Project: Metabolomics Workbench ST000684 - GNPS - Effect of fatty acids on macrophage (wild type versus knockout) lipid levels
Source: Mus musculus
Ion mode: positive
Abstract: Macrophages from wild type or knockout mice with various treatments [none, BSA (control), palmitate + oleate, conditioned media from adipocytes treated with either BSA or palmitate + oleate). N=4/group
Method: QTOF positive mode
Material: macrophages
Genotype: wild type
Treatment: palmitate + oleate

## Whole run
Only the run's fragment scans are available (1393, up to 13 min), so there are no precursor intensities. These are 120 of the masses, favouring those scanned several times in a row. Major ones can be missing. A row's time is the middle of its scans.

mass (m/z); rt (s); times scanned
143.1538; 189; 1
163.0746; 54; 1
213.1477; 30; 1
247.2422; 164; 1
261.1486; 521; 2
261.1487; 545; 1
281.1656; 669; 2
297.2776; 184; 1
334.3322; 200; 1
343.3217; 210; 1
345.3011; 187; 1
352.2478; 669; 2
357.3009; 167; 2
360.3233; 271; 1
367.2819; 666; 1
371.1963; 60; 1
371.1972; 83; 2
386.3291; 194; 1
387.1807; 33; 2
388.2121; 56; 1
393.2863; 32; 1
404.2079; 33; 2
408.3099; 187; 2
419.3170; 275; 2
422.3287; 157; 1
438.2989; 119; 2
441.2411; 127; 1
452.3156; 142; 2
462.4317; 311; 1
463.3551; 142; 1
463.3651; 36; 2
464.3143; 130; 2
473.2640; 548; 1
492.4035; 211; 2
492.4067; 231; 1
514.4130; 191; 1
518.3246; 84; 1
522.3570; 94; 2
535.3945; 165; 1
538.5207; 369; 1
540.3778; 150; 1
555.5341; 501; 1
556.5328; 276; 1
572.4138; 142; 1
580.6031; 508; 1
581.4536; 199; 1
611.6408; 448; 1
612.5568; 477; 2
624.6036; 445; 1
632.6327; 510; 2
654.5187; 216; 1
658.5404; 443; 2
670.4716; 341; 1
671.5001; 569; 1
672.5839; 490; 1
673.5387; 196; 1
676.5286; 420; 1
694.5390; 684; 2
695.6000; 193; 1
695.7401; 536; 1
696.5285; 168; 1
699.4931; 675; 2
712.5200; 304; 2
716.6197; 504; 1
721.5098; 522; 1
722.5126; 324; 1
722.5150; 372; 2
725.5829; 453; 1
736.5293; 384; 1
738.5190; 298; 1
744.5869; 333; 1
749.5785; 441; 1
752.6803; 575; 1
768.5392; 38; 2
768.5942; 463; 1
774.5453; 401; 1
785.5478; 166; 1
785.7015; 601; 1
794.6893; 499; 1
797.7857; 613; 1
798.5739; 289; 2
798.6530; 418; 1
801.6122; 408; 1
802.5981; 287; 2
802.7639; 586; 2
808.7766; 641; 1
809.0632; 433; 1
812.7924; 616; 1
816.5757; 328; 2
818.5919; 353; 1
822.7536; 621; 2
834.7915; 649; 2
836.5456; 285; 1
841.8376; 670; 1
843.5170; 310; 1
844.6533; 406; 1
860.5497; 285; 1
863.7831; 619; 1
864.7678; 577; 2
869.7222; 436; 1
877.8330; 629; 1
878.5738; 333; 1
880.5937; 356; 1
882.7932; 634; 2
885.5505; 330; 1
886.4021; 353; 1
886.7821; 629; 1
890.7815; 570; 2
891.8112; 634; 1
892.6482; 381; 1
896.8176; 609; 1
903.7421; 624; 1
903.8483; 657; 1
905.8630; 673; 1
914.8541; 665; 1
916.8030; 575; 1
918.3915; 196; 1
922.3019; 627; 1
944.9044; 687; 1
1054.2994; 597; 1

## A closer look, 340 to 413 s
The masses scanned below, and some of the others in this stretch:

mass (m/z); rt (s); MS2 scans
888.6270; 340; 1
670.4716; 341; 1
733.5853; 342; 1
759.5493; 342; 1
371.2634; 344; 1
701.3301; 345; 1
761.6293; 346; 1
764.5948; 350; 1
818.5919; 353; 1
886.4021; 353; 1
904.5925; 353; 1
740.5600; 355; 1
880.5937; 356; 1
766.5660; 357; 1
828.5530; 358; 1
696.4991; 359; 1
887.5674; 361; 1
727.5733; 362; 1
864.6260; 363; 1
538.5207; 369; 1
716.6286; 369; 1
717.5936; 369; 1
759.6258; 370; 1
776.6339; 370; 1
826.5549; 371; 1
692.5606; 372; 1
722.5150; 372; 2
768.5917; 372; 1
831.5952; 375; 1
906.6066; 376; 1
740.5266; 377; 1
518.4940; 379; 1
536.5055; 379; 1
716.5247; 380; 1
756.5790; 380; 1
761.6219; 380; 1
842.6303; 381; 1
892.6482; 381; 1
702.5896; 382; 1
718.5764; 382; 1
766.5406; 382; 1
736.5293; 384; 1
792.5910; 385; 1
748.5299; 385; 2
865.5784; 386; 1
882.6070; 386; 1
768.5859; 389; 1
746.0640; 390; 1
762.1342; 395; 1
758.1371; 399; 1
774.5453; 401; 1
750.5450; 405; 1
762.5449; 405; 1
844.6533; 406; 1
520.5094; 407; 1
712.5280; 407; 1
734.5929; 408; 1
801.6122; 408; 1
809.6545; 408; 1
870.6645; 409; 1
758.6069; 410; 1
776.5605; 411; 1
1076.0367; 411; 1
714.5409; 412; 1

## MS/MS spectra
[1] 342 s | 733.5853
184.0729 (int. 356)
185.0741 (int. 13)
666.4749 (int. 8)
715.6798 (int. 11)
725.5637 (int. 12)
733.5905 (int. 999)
A weak lead: SM 35:1;O3, C40H81N2O7P, [M+H]+. Estimated probability 0.69.
Peak assignments: 184.0729 C5H15NO4P+; 733.5905 precursor

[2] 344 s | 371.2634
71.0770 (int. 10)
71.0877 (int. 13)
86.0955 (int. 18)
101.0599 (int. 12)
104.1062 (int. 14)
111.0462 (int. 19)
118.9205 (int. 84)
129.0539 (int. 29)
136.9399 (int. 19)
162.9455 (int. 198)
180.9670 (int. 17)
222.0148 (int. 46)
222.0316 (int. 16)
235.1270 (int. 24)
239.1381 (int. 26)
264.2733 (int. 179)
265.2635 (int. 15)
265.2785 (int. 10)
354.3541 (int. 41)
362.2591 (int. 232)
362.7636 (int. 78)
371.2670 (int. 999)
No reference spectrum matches. Formula: undetermined. Fragments with one fitting formula: 104.1062 C5H14NO+, 86.0955 C5H12N+.

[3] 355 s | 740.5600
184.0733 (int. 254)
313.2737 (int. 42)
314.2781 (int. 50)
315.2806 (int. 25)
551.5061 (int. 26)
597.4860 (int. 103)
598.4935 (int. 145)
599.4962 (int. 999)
Ion formula probably C42H79NO7P+. This scan alone may not settle the call. Estimated probability 0.89.
Peak assignments: 184.0733 C5H15NO4P+; 313.2737 C19H37O3+; 598.4935 C35H69NO4P+

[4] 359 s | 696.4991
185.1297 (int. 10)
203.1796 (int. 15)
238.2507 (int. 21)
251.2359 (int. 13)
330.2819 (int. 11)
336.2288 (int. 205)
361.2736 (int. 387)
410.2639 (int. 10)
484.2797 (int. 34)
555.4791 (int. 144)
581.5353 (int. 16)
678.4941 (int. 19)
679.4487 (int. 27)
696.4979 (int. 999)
A weak lead: PE O-34:5, C39H70NO7P, [M+H]+. Estimated probability 0.54.
Peak assignments: 336.2288 C16H35NO4P+; 361.2736 C23H37O3+; 484.2797 C25H43NO6P+; 555.4791 C37H63O3+; 696.4979 precursor

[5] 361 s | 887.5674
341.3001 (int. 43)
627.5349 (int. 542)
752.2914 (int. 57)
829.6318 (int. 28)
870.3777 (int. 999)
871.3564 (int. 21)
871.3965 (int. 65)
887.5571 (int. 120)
Composition C47H84O13P+; not identified further. Much of the strong signal is not assigned to this ion.

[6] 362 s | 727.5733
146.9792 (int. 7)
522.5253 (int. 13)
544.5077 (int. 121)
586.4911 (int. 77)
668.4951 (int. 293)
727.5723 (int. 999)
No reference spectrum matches. Ranked ion formulas (unconfirmed): C39H81N2NaO6P+ 0.22.

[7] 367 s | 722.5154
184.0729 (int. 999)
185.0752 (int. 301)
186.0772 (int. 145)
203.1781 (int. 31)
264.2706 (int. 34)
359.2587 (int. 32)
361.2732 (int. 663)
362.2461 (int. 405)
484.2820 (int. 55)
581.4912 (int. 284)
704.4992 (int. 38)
Composition C41H73NO7P+; not identified further. Estimated probability 0.99.
Peak assignments: 184.0729 C5H15NO4P+; 361.2732 C23H37O3+; 484.2820 C25H43NO6P+

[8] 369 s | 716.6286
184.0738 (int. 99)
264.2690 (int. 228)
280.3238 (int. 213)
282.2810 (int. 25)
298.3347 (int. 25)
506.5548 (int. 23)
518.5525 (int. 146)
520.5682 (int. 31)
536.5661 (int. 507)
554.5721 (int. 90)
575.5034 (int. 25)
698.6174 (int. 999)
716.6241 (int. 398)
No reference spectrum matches. Formula: undetermined. Neutral losses: H2O to 698.6174, C6H12O6 to 536.5661.

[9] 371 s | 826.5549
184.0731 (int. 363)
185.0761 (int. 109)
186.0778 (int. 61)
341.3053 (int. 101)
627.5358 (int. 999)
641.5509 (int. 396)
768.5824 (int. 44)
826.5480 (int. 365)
C45H81NO10P+; most likely C45H80NO10P as [M+H]+. No structure assigned. Estimated probability 0.81.
Peak assignments: 184.0731 C5H15NO4P+; 341.3053 C21H41O3+; 627.5358 C41H71O4+; 641.5509 C42H73O4+

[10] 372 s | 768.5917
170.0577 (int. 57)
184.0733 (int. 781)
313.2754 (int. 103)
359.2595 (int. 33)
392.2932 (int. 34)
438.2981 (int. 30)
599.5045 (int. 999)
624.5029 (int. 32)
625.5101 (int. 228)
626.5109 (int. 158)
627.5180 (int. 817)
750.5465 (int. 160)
ether phosphatidylcholine; PC O-36:4; C44H82NO7P; [M+H]+. Sum composition; the individual chains are not resolved.
Peak assignments: 170.0577 C4H13NO4P+; 184.0733 C5H15NO4P+; 313.2754 C19H37O3+; 599.5045 C39H67O4+; 626.5109 C33H73NO7P+

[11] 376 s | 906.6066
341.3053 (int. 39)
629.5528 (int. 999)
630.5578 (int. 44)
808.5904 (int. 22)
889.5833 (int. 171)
Composition C47H89NO13P+; not identified further. Estimated probability 1.00. Class: Glycerophospholipids.
Peak assignments: 889.5833 C47H86O13P+

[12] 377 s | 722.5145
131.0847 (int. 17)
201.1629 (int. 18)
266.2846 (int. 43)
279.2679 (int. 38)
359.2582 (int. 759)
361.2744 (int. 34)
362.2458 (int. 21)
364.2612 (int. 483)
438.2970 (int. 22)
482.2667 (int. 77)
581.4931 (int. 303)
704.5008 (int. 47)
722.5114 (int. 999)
C41H73NO7P+; most likely C41H72NO7P as [M+H]+. No structure assigned. Estimated probability 0.99. Class: Glycerophospholipids.
Peak assignments: 266.2846 C18H36N+; 279.2679 C19H35O+; 359.2582 C23H35O3+; 361.2744 C23H37O3+; 482.2667 C25H41NO6P+; 581.4931 C39H65O3+; 704.5008 C41H71NO6P+; 722.5114 precursor

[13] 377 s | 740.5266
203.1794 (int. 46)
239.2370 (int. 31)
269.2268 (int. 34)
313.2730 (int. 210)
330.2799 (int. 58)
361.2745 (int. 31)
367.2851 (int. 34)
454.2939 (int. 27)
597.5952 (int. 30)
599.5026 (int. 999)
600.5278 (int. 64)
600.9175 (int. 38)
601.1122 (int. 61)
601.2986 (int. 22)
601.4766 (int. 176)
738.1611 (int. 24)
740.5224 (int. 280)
PE 36:4, C41H74NO8P, [M+H]+; phosphatidylethanolamine by its class-specific fragments.
Peak assignments: 203.1794 C15H23+; 313.2730 C19H37O3+; 330.2799 C22H36NO+; 599.5026 C39H67O4+; 601.4766 C38H66O3P+; 740.5224 precursor

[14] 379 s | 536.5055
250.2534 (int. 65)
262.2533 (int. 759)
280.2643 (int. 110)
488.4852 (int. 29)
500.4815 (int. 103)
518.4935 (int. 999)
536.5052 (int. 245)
C34H66NO3+; most likely C34H65NO3 as [M+H]+. No structure assigned. Estimated probability 1.00. Class: Sphingolipids.
Peak assignments: 250.2534 C17H32N+; 262.2533 C18H32N+; 280.2643 C18H34NO+; 500.4815 C34H62NO+; 518.4935 C34H64NO2+; 536.5052 precursor

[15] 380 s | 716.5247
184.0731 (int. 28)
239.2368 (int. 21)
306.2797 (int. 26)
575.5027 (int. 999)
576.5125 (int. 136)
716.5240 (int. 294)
Fragments are those of a phosphatidylethanolamine. Mass fits PE 34:2, C39H74NO8P, as [M+H]+.
Peak assignments: 575.5027 C37H67O4+; 576.5125 C33H71NO4P+; 716.5240 precursor

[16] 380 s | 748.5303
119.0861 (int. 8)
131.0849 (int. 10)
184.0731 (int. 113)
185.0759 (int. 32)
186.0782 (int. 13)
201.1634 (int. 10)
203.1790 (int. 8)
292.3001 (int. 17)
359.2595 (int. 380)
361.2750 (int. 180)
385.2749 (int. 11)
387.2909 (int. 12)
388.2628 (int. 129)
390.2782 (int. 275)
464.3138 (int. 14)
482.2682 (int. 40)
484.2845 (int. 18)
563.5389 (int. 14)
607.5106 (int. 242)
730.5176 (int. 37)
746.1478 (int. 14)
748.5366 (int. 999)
The ion is best explained as C43H75NO7P+.
Peak assignments: 184.0731 C5H15NO4P+; 292.3001 C20H38N+; 359.2595 C23H35O3+; 361.2750 C23H37O3+; 482.2682 C25H41NO6P+; 484.2845 C25H43NO6P+; 607.5106 C41H67O3+; 730.5176 C43H73NO6P+

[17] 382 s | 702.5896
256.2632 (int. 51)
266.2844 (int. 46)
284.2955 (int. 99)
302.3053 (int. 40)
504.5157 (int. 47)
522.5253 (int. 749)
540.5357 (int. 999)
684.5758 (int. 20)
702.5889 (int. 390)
[M+H]+ of C40H79NO8. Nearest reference: HexCer 34:0;O2; the fit is partial.
Peak assignments: 256.2632 C16H34NO+; 266.2844 C18H36N+; 284.2955 C18H38NO+; 504.5157 C34H66NO+; 522.5253 C34H68NO2+; 540.5357 C34H70NO3+; 702.5889 precursor

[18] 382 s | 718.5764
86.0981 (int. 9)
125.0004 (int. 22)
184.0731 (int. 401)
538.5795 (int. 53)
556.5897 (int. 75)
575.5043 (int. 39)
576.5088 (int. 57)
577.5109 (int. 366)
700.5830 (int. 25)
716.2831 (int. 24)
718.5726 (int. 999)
Lipid: PC O-32:1 (C40H80NO7P, [M+H]+).
Peak assignments: 125.0004 C2H6O4P+; 184.0731 C5H15NO4P+; 575.5043 C37H67O4+; 576.5088 C33H71NO4P+; 718.5726 precursor

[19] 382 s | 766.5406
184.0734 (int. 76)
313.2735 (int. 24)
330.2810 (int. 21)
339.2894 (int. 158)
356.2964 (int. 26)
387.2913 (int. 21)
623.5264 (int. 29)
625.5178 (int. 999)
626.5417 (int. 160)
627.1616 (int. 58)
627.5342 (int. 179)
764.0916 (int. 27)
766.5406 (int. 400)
Composition C43H77NO8P+; not identified further.

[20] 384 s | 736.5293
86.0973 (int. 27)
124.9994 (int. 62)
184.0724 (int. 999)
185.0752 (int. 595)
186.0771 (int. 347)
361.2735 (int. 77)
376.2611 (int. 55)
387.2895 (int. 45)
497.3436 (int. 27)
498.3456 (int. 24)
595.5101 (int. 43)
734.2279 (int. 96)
Lipid: PC O-34:6 (C42H74NO7P, [M+H]+).
Peak assignments: 124.9994 C2H6O4P+; 184.0724 C5H15NO4P+; 186.0771 C8H12NO4+; 361.2735 C23H37O3+; 387.2895 C25H39O3+; 595.5101 C40H67O3+

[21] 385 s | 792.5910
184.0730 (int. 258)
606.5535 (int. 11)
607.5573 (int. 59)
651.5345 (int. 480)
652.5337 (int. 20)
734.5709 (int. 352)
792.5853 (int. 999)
Lipid: PC O-38:6 (C46H82NO7P, [M+H]+).
Peak assignments: 184.0730 C5H15NO4P+; 792.5853 precursor

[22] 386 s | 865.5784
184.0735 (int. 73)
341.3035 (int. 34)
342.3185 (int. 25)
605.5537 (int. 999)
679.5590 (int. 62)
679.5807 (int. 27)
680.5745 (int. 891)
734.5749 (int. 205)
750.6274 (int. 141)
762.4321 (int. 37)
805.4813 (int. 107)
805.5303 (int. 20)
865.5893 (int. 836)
C45H86O13P+; most likely C45H85O13P as [M+H]+. No structure assigned. Estimated probability 0.90.
Peak assignments: 605.5537 C39H73O4+; 679.5590 C38H80O7P+; 865.5893 precursor

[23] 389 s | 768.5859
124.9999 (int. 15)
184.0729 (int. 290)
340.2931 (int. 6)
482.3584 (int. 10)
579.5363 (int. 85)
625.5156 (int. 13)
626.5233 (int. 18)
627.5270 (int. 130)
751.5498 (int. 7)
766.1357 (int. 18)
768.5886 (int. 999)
A weak lead: PC O-36:4, C44H82NO7P, [M+H]+. This scan alone may not settle the call. Estimated probability 0.55.
Peak assignments: 124.9999 C2H6O4P+; 184.0729 C5H15NO4P+; 579.5363 C37H71O4+; 626.5233 C37H73NO4P+; 768.5886 precursor

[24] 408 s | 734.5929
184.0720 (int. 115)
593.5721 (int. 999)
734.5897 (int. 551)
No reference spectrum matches. Ranked ion formulas (unconfirmed): C44H80NO7+ 0.42. Neutral losses: C2H8NO4P to 593.5721.

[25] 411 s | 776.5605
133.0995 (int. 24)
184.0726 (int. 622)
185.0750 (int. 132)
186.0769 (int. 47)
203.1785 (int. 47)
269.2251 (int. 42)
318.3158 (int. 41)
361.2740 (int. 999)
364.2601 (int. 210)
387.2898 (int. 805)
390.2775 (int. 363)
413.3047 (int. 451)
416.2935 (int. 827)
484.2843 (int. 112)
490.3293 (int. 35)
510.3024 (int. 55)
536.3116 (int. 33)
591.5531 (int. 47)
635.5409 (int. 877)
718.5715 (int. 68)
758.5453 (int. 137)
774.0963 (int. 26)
Composition C45H79NO7P+; not identified further. Estimated probability 0.98.
Peak assignments: 184.0726 C5H15NO4P+; 203.1785 C15H23+; 269.2251 C20H29+; 318.3158 C22H40N+; 361.2740 C23H37O3+; 364.2601 C18H39NO4P+; 387.2898 C25H39O3+; 484.2843 C25H43NO6P+; 591.5531 C42H71O+; 635.5409 C43H71O3+; 758.5453 C45H77NO6P+

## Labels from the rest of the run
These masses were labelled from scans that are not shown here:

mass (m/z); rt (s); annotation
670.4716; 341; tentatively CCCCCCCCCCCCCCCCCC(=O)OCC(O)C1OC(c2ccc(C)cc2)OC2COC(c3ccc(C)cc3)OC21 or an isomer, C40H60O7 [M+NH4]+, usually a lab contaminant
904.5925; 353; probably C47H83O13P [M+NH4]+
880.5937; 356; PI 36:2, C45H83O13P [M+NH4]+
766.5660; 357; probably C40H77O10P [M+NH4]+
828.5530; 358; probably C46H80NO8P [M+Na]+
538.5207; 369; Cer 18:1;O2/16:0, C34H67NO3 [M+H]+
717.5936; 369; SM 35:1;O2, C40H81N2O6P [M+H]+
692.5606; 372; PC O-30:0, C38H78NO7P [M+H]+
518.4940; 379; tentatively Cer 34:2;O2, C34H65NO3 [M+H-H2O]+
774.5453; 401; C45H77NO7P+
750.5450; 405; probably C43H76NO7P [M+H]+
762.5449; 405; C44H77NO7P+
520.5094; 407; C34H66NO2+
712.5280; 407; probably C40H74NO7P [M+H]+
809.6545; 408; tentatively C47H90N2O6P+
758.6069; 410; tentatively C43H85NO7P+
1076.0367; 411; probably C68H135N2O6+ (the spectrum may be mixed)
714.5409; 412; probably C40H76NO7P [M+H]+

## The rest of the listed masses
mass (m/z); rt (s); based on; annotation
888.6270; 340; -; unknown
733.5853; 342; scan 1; tentatively SM 35:1;O3, C40H81N2O7P [M+H]+
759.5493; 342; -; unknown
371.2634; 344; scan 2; unknown
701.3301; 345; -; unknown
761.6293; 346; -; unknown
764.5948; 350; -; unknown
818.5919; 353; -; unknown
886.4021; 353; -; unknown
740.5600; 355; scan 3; tentatively C42H79NO7P+
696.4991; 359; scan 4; tentatively PE O-34:5, C39H70NO7P [M+H]+
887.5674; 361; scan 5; probably C47H84O13P+ (the spectrum may be mixed)
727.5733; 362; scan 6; unknown
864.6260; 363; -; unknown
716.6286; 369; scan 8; unknown
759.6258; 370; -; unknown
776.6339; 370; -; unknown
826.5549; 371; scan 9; probably C45H80NO10P [M+H]+
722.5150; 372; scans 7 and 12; probably C41H72NO7P [M+H]+
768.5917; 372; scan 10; PC O-36:4, C44H82NO7P [M+H]+
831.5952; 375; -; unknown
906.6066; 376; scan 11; C47H89NO13P+
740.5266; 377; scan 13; PE 36:4, C41H74NO8P [M+H]+
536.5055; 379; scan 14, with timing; probably [M+H]+ of the molecule that gives 518.4940 (tentatively Cer 34:2;O2)
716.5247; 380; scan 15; PE 34:2, C39H74NO8P [M+H]+
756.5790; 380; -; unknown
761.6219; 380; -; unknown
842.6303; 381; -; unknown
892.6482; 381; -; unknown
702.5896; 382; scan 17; tentatively HexCer 34:0;O2 or an isomer, C40H79NO8 [M+H]+
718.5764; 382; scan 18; PC O-32:1, C40H80NO7P [M+H]+
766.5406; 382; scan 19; probably C43H77NO8P+
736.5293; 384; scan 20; PC O-34:6, C42H74NO7P [M+H]+
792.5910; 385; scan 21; PC O-38:6, C46H82NO7P [M+H]+
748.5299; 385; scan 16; C43H75NO7P+
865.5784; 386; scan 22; probably C45H85O13P [M+H]+
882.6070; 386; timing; probably [M+NH4]+ of the molecule that gives 865.5784 (C45H85O13P)
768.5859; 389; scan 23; tentatively PC O-36:4, C44H82NO7P [M+H]+
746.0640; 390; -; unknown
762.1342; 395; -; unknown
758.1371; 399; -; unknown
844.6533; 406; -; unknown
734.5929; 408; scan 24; unknown
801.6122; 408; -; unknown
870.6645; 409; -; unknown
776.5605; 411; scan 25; C45H79NO7P+

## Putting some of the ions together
- At 379 s, 2 masses probably come from one molecule, tentatively Cer 34:2;O2 (C34H65NO3): 518.4940 [M+H-H2O]+ and 536.5055 [M+H]+.
- At 386 s, 2 masses probably come from one molecule, C45H85O13P: 865.5784 [M+H]+ and 882.6070 [M+NH4]+.